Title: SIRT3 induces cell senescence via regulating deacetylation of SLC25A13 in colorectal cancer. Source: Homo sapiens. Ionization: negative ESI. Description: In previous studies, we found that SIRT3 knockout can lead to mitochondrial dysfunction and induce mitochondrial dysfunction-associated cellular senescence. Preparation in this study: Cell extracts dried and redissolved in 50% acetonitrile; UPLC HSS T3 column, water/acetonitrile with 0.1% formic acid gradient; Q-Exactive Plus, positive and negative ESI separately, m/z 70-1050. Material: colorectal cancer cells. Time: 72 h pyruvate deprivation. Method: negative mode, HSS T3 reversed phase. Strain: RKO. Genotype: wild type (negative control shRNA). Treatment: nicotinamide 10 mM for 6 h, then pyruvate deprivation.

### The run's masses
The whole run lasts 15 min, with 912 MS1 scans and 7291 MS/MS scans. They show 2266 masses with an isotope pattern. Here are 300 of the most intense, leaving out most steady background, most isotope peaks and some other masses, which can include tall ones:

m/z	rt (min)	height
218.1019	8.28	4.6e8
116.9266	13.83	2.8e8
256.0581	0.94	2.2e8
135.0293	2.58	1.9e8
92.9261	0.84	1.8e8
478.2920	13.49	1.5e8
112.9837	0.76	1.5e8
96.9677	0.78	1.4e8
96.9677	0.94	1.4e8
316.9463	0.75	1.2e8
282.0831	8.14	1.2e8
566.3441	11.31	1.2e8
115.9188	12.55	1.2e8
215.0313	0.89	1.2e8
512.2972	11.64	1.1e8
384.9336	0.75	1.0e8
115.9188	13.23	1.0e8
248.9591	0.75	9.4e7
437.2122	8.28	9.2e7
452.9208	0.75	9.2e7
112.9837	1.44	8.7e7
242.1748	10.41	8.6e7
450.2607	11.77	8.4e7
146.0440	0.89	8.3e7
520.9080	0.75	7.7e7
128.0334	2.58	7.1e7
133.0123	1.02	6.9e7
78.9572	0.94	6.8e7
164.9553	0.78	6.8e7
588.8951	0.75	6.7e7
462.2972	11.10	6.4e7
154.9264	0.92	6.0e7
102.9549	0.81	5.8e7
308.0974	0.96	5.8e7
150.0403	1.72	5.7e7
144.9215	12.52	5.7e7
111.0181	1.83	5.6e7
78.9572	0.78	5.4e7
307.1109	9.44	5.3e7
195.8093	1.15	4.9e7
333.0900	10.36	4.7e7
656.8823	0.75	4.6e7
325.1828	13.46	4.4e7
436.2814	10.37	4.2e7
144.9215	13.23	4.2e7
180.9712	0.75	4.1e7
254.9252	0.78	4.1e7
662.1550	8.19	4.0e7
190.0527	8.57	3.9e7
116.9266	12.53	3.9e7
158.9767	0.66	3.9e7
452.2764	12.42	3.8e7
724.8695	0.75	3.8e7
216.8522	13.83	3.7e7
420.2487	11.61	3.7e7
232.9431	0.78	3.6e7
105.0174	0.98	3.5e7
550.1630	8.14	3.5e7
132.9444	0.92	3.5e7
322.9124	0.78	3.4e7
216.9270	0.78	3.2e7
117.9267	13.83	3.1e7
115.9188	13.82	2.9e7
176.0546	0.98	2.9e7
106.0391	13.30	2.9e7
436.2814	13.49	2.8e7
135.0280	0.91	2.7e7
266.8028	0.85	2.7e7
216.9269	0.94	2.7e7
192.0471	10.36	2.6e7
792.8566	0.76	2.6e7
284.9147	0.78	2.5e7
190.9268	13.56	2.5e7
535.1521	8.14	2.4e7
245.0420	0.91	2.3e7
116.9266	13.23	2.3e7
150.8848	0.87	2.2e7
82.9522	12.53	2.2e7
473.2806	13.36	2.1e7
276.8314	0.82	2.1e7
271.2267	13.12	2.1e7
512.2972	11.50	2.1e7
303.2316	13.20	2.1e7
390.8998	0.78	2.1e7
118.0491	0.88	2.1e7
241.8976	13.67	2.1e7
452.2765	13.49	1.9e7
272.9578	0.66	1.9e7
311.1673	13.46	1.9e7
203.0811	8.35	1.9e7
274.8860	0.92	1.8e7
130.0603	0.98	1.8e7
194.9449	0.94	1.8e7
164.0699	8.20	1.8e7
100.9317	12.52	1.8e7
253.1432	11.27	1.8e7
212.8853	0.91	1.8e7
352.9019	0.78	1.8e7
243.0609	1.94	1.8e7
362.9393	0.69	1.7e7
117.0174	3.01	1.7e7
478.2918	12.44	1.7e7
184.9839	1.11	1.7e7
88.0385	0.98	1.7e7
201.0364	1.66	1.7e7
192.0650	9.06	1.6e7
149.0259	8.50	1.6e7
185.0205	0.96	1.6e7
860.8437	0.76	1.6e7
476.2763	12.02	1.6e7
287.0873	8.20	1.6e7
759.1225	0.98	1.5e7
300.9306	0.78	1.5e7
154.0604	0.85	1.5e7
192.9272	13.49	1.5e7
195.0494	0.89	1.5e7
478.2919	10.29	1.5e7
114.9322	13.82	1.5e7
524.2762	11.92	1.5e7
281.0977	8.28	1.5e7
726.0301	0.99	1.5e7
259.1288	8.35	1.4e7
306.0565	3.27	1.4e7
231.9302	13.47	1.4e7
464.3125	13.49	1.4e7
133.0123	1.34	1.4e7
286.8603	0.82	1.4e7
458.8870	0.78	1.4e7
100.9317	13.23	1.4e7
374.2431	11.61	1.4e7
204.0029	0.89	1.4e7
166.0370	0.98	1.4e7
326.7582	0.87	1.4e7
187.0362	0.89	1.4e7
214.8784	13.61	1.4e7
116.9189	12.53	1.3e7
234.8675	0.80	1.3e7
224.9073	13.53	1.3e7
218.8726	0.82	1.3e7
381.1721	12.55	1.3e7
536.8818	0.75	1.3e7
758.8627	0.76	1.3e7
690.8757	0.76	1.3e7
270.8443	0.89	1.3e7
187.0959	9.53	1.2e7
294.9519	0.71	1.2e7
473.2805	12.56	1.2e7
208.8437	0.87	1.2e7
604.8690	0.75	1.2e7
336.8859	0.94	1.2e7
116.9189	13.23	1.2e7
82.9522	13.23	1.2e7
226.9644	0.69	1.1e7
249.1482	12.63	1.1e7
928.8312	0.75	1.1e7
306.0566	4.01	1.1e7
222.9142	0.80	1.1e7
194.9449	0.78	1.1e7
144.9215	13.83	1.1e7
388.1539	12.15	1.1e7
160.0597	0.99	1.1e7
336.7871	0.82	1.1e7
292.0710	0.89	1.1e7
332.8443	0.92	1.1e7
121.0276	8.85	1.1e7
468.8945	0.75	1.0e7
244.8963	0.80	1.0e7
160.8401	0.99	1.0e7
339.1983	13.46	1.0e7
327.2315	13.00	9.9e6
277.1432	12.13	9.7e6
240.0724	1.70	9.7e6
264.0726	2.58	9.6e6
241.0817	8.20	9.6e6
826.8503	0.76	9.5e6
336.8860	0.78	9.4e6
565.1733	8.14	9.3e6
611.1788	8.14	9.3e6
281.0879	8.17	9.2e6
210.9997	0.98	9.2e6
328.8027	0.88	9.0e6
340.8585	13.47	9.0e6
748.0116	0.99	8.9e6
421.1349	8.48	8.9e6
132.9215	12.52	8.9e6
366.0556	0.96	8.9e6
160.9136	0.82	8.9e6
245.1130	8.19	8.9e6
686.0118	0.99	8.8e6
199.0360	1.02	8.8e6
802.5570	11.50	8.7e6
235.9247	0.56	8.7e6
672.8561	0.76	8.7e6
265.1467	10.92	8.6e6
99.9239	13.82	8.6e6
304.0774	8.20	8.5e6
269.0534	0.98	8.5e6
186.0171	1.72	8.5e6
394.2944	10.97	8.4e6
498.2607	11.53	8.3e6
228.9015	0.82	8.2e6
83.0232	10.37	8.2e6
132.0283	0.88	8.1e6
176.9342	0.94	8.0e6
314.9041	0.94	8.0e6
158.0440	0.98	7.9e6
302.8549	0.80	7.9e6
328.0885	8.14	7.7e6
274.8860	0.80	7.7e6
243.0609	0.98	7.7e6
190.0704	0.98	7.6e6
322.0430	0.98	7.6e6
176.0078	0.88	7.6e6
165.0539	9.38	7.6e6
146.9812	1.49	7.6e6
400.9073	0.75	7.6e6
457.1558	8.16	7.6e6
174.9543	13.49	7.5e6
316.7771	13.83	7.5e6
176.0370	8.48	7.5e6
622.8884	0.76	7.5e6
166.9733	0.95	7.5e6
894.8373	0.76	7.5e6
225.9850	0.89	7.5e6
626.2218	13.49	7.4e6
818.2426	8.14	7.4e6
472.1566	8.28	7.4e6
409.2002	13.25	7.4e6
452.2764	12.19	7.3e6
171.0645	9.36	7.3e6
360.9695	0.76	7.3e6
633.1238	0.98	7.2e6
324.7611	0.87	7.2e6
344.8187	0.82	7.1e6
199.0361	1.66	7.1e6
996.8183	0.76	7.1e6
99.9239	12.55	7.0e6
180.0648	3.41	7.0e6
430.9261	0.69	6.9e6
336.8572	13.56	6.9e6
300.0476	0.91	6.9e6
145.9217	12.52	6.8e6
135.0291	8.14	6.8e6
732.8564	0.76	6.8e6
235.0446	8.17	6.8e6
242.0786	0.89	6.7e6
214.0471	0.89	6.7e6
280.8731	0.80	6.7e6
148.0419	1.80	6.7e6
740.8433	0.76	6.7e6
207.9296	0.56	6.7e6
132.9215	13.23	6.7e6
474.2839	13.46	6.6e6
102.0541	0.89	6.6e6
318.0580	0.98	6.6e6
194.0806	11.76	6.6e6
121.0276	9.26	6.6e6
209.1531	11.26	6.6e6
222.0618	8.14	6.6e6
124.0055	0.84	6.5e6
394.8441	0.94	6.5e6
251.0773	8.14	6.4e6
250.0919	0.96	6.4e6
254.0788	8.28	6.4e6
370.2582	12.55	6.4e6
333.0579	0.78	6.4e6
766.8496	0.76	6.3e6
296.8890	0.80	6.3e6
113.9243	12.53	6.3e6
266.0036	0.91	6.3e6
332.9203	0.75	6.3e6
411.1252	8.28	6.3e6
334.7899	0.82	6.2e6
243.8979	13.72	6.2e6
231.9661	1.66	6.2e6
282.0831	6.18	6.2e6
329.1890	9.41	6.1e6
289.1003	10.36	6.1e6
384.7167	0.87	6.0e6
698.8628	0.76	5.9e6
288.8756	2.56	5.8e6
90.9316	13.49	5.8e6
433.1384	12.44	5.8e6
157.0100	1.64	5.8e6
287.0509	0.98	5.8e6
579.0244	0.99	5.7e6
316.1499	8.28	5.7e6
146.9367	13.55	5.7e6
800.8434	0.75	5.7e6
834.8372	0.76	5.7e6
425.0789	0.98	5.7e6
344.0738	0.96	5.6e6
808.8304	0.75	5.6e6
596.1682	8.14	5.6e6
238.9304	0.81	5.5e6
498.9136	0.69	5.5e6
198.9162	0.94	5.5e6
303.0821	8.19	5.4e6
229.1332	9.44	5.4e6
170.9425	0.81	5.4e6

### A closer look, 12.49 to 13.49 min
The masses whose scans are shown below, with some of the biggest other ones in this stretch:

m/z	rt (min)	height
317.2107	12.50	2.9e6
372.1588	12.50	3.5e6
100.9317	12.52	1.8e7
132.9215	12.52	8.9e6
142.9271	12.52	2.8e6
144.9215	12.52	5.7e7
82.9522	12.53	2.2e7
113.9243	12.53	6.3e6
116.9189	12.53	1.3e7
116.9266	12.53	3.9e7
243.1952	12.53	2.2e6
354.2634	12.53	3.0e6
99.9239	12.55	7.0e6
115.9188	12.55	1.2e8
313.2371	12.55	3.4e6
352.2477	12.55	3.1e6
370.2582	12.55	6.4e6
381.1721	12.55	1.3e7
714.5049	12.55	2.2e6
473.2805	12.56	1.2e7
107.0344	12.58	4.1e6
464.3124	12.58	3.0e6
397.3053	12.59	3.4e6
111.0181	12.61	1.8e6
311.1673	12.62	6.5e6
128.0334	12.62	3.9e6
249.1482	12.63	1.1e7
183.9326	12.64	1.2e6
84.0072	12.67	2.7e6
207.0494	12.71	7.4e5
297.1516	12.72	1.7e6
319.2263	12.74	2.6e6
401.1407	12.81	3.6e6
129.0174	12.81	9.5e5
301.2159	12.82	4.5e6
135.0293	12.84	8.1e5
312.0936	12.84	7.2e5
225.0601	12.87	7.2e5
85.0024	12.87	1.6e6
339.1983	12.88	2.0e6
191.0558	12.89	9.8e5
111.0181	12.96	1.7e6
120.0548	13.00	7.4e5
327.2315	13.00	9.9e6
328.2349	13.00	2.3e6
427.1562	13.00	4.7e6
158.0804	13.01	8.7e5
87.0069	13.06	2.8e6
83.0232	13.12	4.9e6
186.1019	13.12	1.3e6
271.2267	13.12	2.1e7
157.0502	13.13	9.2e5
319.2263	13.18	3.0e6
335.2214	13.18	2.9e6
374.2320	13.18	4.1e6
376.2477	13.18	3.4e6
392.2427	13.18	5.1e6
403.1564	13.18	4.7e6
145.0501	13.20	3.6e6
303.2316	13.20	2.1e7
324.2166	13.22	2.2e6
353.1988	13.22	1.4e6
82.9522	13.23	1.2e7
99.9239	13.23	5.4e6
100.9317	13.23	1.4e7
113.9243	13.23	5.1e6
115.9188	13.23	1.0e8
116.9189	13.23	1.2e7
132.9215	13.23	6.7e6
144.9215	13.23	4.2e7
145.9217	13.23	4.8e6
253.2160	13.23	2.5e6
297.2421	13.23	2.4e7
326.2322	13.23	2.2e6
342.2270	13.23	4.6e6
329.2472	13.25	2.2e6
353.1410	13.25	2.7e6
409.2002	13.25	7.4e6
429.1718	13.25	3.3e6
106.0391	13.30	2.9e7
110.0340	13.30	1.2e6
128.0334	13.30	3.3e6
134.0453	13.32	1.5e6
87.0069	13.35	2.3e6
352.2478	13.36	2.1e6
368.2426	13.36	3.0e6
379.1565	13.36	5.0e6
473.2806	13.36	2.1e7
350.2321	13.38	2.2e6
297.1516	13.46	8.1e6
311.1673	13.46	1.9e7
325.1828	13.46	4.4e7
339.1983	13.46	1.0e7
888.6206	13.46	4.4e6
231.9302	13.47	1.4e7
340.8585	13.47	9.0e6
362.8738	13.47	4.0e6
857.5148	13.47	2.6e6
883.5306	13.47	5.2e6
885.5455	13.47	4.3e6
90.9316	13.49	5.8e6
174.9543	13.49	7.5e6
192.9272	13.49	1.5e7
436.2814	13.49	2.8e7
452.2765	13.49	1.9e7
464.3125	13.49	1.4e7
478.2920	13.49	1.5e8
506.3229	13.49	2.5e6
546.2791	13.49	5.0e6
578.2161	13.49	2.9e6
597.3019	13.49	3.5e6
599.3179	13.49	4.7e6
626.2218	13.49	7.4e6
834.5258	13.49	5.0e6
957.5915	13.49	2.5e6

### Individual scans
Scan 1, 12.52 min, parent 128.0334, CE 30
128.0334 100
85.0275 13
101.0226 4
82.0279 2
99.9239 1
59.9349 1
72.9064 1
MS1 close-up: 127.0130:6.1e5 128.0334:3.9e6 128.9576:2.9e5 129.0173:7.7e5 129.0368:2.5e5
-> Losses from the precursor: HCN to 101.0226, HNCO to 85.0275, CH2O2 to 82.0279.

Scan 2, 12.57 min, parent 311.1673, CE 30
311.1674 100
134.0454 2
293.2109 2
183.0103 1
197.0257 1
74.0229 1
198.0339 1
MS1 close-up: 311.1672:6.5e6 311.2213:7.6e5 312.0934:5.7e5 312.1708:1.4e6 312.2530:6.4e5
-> Likely formula C17H28O3S ([M-H]-, ion C17H27O3S-).

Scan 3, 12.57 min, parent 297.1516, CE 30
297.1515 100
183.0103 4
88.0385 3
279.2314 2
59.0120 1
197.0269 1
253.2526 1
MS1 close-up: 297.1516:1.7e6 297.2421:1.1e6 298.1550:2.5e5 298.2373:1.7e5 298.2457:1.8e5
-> Ion formula probably C16H25O3S-. A better scan would help confirm this.

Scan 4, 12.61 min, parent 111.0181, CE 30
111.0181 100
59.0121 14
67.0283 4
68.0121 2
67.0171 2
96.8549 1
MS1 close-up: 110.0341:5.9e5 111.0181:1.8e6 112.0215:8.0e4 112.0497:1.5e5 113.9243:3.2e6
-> Losses from the precursor: HNCO to 68.0121, CO2 to 67.0283.

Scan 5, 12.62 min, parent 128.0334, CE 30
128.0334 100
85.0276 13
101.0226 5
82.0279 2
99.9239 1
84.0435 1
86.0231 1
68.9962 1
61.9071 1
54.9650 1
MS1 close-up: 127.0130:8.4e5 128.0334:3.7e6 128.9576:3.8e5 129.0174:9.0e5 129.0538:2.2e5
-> Losses from the precursor: HCN to 101.0226, HNCO to 85.0276, CH2O2 to 82.0279.

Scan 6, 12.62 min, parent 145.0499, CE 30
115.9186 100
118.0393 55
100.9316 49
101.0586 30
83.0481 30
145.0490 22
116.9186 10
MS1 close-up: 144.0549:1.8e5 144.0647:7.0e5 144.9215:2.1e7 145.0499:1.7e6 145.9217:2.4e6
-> Ion formula C6H9O4-; adduct and structure open. Much of the strong signal is not assigned to this ion. The spectrum may be mixed.

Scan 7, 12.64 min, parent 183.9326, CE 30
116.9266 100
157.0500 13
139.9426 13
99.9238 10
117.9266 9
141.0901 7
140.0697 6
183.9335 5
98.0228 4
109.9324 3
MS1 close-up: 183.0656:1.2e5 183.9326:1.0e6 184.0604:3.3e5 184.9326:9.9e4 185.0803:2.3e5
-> Likely inorganic or metal-containing ion. Estimated probability 0.80.

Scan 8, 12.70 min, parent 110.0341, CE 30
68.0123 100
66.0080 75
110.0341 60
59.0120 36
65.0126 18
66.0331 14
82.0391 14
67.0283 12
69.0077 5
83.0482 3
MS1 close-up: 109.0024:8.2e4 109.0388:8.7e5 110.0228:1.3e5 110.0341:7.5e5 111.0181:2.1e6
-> Losses from the precursor: CO to 82.0391, HNCO to 67.0283, CH3NO to 65.0126.

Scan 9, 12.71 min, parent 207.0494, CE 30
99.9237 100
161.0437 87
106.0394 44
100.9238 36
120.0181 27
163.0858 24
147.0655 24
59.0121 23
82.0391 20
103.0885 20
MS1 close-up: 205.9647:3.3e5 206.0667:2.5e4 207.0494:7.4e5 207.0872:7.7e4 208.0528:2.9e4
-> Losses from the precursor: CH2O2 to 161.0437.

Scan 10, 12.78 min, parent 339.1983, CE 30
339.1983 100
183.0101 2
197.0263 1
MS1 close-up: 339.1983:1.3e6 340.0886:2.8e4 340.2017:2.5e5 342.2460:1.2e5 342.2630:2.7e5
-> Likely formula C19H32O3S ([M-H]-, ion C19H31O3S-). Estimated probability 0.95. Class: Benzene and substituted derivatives.
Annotated peaks: 183.0101: C8H7O3S-; 197.0263: C9H9O3S-; 339.1983: precursor

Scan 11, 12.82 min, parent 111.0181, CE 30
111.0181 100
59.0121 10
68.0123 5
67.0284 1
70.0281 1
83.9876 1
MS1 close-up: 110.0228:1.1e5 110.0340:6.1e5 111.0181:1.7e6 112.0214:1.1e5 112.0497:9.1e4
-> Losses from the precursor: HNCO to 68.0123, CO2 to 67.0284.

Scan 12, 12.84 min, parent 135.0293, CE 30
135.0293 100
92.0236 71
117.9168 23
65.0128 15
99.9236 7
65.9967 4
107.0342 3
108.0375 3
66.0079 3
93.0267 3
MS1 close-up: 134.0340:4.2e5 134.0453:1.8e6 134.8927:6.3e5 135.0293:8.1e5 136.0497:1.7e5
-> Ion formula probably C4H7O5-. This spectrum alone may not be enough to confirm it. The spectrum may be mixed.

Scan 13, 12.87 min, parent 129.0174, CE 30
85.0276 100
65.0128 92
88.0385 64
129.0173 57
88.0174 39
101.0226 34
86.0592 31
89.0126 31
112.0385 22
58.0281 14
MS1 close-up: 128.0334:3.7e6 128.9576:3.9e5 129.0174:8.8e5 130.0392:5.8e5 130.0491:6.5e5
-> Losses from the precursor: CO to 101.0226, CO2 to 85.0276.

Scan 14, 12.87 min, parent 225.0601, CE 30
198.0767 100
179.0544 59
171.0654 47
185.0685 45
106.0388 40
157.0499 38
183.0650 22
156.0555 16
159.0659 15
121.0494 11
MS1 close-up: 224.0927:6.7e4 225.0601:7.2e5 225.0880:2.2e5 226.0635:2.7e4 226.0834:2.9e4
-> Losses from the precursor: CH2O2 to 179.0544.

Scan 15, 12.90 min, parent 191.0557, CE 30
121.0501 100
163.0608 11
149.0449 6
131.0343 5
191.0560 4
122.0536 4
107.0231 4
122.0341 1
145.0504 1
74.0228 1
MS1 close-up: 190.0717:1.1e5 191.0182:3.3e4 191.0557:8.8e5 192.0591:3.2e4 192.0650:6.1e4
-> Ion formula probably C7H11O6-. Another ion of the same compound would help confirm this. Estimated probability 0.89.
Annotated peaks: 121.0501: C4H9O4- (C3H2O2 lost); 131.0343: C5H7O4- (C2H4O2 lost); 149.0449: C5H9O5- (C2H2O lost); 163.0608: C6H11O5- (CO lost); 191.0560: precursor

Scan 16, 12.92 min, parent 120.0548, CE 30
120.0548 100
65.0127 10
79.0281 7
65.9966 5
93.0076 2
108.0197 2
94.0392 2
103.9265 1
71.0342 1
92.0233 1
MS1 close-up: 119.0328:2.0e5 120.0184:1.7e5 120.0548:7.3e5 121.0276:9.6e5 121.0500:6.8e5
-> Losses from the precursor: C2H4 to 92.0233.

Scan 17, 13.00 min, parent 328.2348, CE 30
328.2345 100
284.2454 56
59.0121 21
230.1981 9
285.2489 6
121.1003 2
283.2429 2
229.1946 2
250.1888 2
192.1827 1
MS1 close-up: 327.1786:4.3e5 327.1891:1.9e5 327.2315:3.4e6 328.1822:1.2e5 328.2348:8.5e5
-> Ion formula C22H31O2-; adduct and structure open. The selected precursor is its M+1 isotope peak.

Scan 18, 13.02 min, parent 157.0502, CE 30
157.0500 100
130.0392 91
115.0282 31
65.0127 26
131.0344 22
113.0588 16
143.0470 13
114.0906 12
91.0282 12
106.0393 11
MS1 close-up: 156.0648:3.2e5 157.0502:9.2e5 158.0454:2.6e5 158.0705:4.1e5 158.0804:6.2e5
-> Ion formula probably C7H9O4-. This spectrum alone may not be enough to confirm it. Much of the strong signal is not assigned to this ion.

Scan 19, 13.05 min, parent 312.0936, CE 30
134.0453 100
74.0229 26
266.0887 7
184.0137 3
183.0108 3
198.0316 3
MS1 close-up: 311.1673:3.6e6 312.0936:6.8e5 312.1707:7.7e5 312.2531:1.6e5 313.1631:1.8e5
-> Ion formula probably C11H14N5O6-. Estimated probability 0.86. The spectrum may be mixed.

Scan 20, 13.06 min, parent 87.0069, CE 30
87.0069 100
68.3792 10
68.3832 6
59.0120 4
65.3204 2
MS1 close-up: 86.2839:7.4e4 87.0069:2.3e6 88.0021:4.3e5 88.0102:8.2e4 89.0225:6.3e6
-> Likely inorganic or metal-containing ion. A better scan would help confirm this. Estimated probability 0.78.

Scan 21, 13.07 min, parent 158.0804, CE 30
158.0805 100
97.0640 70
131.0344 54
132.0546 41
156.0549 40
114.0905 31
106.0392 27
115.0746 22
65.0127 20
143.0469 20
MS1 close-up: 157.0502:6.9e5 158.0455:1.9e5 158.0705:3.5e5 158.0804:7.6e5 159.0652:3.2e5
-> Losses from the precursor: HNCO to 115.0746, CO2 to 114.0905.

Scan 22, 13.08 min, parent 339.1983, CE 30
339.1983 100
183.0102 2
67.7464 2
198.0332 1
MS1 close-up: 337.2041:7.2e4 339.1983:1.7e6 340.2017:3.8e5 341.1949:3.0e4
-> Ion formula probably C19H31O3S-. Estimated probability 0.54.
Annotated peaks: 183.0102: C8H7O3S-; 198.0332: C9H10O3S-•; 339.1983: precursor
Structure candidates for C19H32O3S [M-H]-, most likely first: 4-tridecan-3-ylbenzenesulfonic acid, CCCCCCCCCCC(CC)c1ccc(S(=O)(=O)O)cc1, p=0.08; 4-(6-methyldodecan-3-yl)benzenesulfonic acid, CCCCCCC(C)CCC(CC)c1ccc(S(=O)(=O)O)cc1, p=0.05; not listed, p=0.87

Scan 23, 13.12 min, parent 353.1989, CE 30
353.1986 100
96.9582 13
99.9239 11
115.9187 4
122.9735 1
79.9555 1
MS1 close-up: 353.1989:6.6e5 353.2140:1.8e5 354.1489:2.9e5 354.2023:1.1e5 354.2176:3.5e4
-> Ion formula probably C16H33O6S-. Another ion of the same compound would help confirm this.

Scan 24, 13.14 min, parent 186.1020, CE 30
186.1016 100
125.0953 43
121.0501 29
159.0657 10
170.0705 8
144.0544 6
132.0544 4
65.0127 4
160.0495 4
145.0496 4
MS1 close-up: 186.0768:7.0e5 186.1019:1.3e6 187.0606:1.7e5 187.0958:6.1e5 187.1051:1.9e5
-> Losses from the precursor: C3H6 to 144.0544.

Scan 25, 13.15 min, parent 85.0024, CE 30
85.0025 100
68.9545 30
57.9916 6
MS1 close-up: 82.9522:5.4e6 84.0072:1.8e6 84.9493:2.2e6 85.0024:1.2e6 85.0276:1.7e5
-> Likely inorganic or metal-containing ion. A better scan would help confirm this. Estimated probability 0.78. The spectrum may be mixed.

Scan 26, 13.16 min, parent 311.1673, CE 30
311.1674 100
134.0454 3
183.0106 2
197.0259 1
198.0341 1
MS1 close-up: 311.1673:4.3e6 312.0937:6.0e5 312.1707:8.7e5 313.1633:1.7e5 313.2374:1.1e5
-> Ion formula C17H27O3S-; adduct and structure open. Estimated probability 0.97. Class: Benzene and substituted derivatives.
Annotated peaks: 183.0106: C8H7O3S-; 197.0259: C9H9O3S-; 198.0341: C9H10O3S-•; 311.1674: precursor

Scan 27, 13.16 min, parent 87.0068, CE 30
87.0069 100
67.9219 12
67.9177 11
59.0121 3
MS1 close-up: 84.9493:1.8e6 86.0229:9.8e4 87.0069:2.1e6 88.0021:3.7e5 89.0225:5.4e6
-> Likely inorganic or metal-containing ion. Estimated probability 0.80.

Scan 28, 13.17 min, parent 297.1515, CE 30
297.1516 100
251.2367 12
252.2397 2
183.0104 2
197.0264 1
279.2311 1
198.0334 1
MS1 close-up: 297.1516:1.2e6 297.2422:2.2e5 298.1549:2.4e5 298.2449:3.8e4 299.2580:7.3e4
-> Likely formula C16H26O3S ([M-H]-, ion C16H25O3S-).

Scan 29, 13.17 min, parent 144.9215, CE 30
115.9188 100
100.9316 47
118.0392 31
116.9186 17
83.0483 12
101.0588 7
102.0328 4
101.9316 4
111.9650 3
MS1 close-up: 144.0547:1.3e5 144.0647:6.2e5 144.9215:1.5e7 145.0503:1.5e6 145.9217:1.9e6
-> Likely inorganic or metal-containing ion. Estimated probability 0.80.

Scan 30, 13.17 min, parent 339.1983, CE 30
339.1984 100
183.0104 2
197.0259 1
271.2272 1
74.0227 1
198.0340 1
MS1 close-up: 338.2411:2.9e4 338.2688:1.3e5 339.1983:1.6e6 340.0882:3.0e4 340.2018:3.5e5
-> Likely formula C19H32O3S ([M-H]-, ion C19H31O3S-). Estimated probability 0.90. Class: Benzene and substituted derivatives.
Annotated peaks: 183.0104: C8H7O3S-; 197.0259: C9H9O3S-; 198.0340: C9H10O3S-•; 339.1984: precursor
Structure candidates for C19H32O3S [M-H]-, most likely first: 4-tridecylbenzenesulfonic acid, CCCCCCCCCCCCCc1ccc(S(=O)(=O)O)cc1, p=0.42; 3-tridecylbenzenesulfonic acid, CCCCCCCCCCCCCc1cccc(S(=O)(=O)O)c1, p=0.04; 4-tridecan-3-ylbenzenesulfonic acid, CCCCCCCCCCC(CC)c1ccc(S(=O)(=O)O)cc1, p=0.03; not listed, p=0.51

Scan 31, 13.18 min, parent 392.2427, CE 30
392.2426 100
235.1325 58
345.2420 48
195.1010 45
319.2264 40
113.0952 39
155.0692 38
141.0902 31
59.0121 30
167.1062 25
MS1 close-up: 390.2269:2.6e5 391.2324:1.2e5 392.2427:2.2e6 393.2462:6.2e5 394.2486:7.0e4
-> Ion formula probably C22H34NO5-. Estimated probability 0.69.
Annotated peaks: 141.0902: C8H13O2-; 155.0692: C8H11O3-; 167.1062: C10H15O2-; 195.1010: C11H15O3-; 235.1325: C14H19O3-; 319.2264: C20H31O3- (C2H3NO2 lost); 392.2426: precursor

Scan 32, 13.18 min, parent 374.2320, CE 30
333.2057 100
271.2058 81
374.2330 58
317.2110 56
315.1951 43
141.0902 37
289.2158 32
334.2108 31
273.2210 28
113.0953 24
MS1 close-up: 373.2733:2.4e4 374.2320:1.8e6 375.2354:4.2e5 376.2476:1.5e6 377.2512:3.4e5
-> Likely formula C22H33NO4 ([M-H]-, ion C22H32NO4-). Estimated probability 0.77.
Annotated peaks: 141.0902: C8H13O2-; 273.2210: C19H29O-; 289.2158: C19H29O2- (C3H3NO2 lost); 315.1951: C20H27O3- (C2H5NO lost); 333.2057: C20H29O4- (C2H3N lost); 374.2330: precursor

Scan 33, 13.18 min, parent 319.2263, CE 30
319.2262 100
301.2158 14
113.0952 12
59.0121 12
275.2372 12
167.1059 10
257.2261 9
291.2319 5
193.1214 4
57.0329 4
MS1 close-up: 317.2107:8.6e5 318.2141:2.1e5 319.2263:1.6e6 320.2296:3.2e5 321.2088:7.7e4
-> Comes out with scan 31, which has this ion among its fragments, so it may be a piece broken off in the ion source. Without that clue: Ion formula C20H31O3-; adduct and structure open.

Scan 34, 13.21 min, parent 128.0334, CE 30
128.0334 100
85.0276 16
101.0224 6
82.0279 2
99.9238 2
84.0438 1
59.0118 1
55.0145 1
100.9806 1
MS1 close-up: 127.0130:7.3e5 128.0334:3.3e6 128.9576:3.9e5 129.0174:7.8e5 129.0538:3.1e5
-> Losses from the precursor: HCN to 101.0224, HNCO to 85.0276, CH2O2 to 82.0279.

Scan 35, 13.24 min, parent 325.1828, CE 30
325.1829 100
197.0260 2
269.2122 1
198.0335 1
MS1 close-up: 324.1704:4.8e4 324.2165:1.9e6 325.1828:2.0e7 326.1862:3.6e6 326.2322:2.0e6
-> Likely formula C18H30O3S ([M-H]-, ion C18H29O3S-). Estimated probability 0.86. Class: Benzene and substituted derivatives.
Annotated peaks: 197.0260: C9H9O3S-; 198.0335: C9H10O3S-•; 325.1829: precursor

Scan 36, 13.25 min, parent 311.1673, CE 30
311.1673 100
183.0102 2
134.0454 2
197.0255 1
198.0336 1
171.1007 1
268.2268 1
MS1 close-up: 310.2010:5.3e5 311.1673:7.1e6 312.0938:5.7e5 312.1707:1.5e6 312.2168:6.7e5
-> [M-H]- of C17H28O3S; a weak lead is 4-undecan-3-ylbenzenesulfonic acid, CCCCCCCCC(CC)c1ccc(S(=O)(=O)O)cc1 or something close to it. Estimated probability 0.51. Class: Benzene and substituted derivatives.
Annotated peaks: 171.1007: C9H15O3-; 183.0102: C8H7O3S-; 197.0255: C9H9O3S-; 198.0336: C9H10O3S-•; 311.1673: precursor
Structure candidates for C17H28O3S [M-H]-, most likely first: 4-undecan-3-ylbenzenesulfonic acid, CCCCCCCCC(CC)c1ccc(S(=O)(=O)O)cc1, p=0.24; not listed, p=0.76

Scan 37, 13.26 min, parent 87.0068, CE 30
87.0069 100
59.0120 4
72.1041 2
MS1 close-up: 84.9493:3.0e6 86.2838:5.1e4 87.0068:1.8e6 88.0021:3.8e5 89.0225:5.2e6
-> Likely inorganic or metal-containing ion. A better scan would help confirm this. Estimated probability 0.78.

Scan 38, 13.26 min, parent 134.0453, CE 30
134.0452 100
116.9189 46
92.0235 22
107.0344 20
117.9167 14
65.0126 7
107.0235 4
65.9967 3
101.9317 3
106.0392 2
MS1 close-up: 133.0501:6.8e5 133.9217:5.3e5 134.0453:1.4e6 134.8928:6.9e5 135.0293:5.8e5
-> Losses from the precursor: HCN to 107.0344.

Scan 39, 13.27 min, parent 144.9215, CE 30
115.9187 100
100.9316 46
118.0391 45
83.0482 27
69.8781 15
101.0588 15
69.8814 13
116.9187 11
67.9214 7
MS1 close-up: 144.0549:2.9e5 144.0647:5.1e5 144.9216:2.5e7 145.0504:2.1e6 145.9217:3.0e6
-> Likely inorganic or metal-containing ion. A better scan would help confirm this. Estimated probability 0.78.

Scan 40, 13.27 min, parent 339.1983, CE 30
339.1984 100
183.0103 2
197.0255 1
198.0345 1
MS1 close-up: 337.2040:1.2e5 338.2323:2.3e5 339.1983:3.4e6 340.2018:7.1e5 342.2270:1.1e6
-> Likely formula C19H32O3S ([M-H]-, ion C19H31O3S-). Estimated probability 0.84. Class: Benzene and substituted derivatives.
Annotated peaks: 183.0103: C8H7O3S-; 197.0255: C9H9O3S-; 198.0345: C9H10O3S-•; 339.1984: precursor
Structure candidates for C19H32O3S [M-H]-, most likely first: 4-tridecylbenzenesulfonic acid, CCCCCCCCCCCCCc1ccc(S(=O)(=O)O)cc1, p=0.12; 4-tridecan-3-ylbenzenesulfonic acid, CCCCCCCCCCC(CC)c1ccc(S(=O)(=O)O)cc1, p=0.06; 4-(6-methyldodecan-3-yl)benzenesulfonic acid, CCCCCCC(C)CCC(CC)c1ccc(S(=O)(=O)O)cc1, p=0.03; 4-(5-methyldodecan-6-yl)benzenesulfonic acid, CCCCCCC(c1ccc(S(=O)(=O)O)cc1)C(C)CCCC, p=0.03; not listed, p=0.76

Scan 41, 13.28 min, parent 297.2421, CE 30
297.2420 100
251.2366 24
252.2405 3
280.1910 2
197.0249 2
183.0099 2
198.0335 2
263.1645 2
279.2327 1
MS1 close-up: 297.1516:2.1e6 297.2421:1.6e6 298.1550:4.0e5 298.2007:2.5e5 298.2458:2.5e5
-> Ion formula C18H33O3-; adduct and structure open. A better scan would help confirm this. Estimated probability 0.98. The spectrum may be mixed.
Annotated peaks: 251.2366: C17H31O- (CH2O2 lost); 297.2420: precursor

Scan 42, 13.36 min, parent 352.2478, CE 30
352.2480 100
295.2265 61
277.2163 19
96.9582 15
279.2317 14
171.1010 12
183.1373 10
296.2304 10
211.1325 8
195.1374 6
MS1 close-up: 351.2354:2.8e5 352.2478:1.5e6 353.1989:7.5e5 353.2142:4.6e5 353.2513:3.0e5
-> Likely formula C20H35NO4 ([M-H]-, ion C20H34NO4-). Estimated probability 0.80.
Annotated peaks: 171.1010: C9H15O3-; 183.1373: C11H19O2-; 195.1374: C12H19O2-; 211.1325: C12H19O3-; 279.2317: C18H31O2- (C2H3NO2 lost); 295.2265: C18H31O3- (C2H3NO lost); 352.2480: precursor

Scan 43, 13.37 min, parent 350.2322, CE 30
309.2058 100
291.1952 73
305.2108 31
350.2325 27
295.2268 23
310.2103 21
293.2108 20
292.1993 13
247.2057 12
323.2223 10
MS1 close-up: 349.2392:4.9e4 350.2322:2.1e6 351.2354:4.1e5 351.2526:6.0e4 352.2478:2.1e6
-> Likely formula C20H33NO4 ([M-H]-, ion C20H32NO4-).

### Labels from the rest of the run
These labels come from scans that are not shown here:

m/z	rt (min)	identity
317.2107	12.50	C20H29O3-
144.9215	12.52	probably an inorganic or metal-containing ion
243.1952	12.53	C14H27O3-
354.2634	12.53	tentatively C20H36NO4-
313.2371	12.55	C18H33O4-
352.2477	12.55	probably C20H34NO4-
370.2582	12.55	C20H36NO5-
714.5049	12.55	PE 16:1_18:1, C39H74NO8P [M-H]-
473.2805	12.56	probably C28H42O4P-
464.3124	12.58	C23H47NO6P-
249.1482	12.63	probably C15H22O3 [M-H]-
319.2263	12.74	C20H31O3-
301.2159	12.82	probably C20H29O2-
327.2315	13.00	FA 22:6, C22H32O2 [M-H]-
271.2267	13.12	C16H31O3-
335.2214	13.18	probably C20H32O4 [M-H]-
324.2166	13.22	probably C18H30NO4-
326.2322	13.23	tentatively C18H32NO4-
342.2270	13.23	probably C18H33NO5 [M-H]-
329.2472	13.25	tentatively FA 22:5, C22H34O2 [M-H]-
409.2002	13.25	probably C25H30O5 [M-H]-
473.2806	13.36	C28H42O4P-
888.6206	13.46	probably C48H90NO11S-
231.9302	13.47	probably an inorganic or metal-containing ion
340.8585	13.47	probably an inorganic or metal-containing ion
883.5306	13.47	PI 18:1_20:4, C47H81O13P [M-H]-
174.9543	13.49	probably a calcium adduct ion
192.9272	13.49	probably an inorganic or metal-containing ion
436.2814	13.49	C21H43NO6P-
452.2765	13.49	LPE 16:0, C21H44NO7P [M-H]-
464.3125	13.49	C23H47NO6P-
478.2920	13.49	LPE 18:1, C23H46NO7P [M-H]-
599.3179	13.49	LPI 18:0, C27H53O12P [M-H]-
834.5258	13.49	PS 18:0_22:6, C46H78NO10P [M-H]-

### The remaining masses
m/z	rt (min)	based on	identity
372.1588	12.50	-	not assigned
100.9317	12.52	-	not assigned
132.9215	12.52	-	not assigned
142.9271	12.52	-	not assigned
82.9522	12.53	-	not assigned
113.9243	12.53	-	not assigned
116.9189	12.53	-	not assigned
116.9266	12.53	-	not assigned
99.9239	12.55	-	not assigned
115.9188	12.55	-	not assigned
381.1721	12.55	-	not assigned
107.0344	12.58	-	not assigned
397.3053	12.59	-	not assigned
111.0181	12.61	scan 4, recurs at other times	not assigned (perhaps background, or a peak's tail)
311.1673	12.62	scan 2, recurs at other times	probably C17H28O3S [M-H]- (perhaps background, or a peak's tail)
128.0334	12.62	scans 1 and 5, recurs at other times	not assigned (perhaps background, or a peak's tail)
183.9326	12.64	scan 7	probably an inorganic or metal-containing ion
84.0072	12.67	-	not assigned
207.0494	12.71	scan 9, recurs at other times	not assigned (perhaps background, or a peak's tail)
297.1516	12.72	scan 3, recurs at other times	tentatively C16H25O3S- (perhaps background, or a peak's tail)
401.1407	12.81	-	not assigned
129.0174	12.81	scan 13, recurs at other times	not assigned (perhaps background, or a peak's tail)
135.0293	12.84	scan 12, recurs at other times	tentatively C4H7O5- (the spectrum may be mixed) (perhaps background, or a peak's tail)
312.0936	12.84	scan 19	tentatively C11H14N5O6- (the spectrum may be mixed)
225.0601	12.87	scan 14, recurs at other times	not assigned (perhaps background, or a peak's tail)
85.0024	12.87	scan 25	probably an inorganic or metal-containing ion
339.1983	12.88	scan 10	probably C19H32O3S [M-H]-
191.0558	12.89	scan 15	tentatively C7H11O6-
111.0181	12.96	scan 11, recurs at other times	not assigned (perhaps background, or a peak's tail)
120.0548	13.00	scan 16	not assigned
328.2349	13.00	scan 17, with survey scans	probably an isotope peak of 327.2315
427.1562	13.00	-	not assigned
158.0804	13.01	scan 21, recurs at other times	not assigned (perhaps background, or a peak's tail)
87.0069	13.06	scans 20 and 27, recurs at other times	probably an inorganic or metal-containing ion (perhaps background, or a peak's tail)
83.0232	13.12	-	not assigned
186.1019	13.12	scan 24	not assigned
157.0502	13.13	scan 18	tentatively C7H9O4- (the spectrum may be mixed)
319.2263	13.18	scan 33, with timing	C20H31O3-, probably an in-source fragment of the molecule that gives 392.2427 (tentatively C22H34NO5-)
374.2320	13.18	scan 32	probably C22H33NO4 [M-H]-
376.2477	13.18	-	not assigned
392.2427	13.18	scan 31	tentatively C22H34NO5-
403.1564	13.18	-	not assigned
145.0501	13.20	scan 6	probably C6H9O4- (the spectrum may be mixed)
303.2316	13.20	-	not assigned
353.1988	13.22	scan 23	tentatively C16H33O6S-
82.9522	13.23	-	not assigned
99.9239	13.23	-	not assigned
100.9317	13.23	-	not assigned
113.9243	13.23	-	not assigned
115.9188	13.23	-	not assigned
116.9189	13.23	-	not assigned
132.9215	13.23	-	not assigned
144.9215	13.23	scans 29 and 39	probably an inorganic or metal-containing ion
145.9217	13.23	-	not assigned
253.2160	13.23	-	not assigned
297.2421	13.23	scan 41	probably C18H33O3- (the spectrum may be mixed)
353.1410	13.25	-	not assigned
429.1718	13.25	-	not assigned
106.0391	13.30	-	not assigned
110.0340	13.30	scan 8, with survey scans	probably an isotope peak of 107.0344
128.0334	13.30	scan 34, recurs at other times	not assigned (perhaps background, or a peak's tail)
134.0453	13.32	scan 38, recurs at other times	not assigned (perhaps background, or a peak's tail)
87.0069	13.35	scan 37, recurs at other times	probably an inorganic or metal-containing ion (perhaps background, or a peak's tail)
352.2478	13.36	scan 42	probably C20H35NO4 [M-H]-
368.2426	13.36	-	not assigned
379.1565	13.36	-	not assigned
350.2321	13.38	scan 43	probably C20H33NO4 [M-H]-
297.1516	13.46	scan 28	probably C16H26O3S [M-H]-
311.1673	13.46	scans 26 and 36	tentatively 4-undecan-3-ylbenzenesulfonic acid or an isomer, C17H28O3S [M-H]-, usually a lab contaminant
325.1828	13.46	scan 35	probably C18H30O3S [M-H]-
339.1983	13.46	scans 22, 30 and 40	probably C19H32O3S [M-H]-
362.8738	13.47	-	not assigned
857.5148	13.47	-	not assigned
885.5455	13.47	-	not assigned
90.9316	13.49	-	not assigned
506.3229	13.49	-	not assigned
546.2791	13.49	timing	probably [M-H+HCOONa]- of the molecule that gives 478.2920 (LPE 18:1)
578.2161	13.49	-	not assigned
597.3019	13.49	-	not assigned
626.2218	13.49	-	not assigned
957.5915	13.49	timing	probably [2M-H]- of the molecule that gives 478.2920 (LPE 18:1)

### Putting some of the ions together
- At 13.49 min, 3 masses probably come from one molecule, LPE 18:1 (C23H46NO7P): 478.2920 [M-H]-, 546.2791 [M-H+HCOONa]- and 957.5915 [2M-H]-.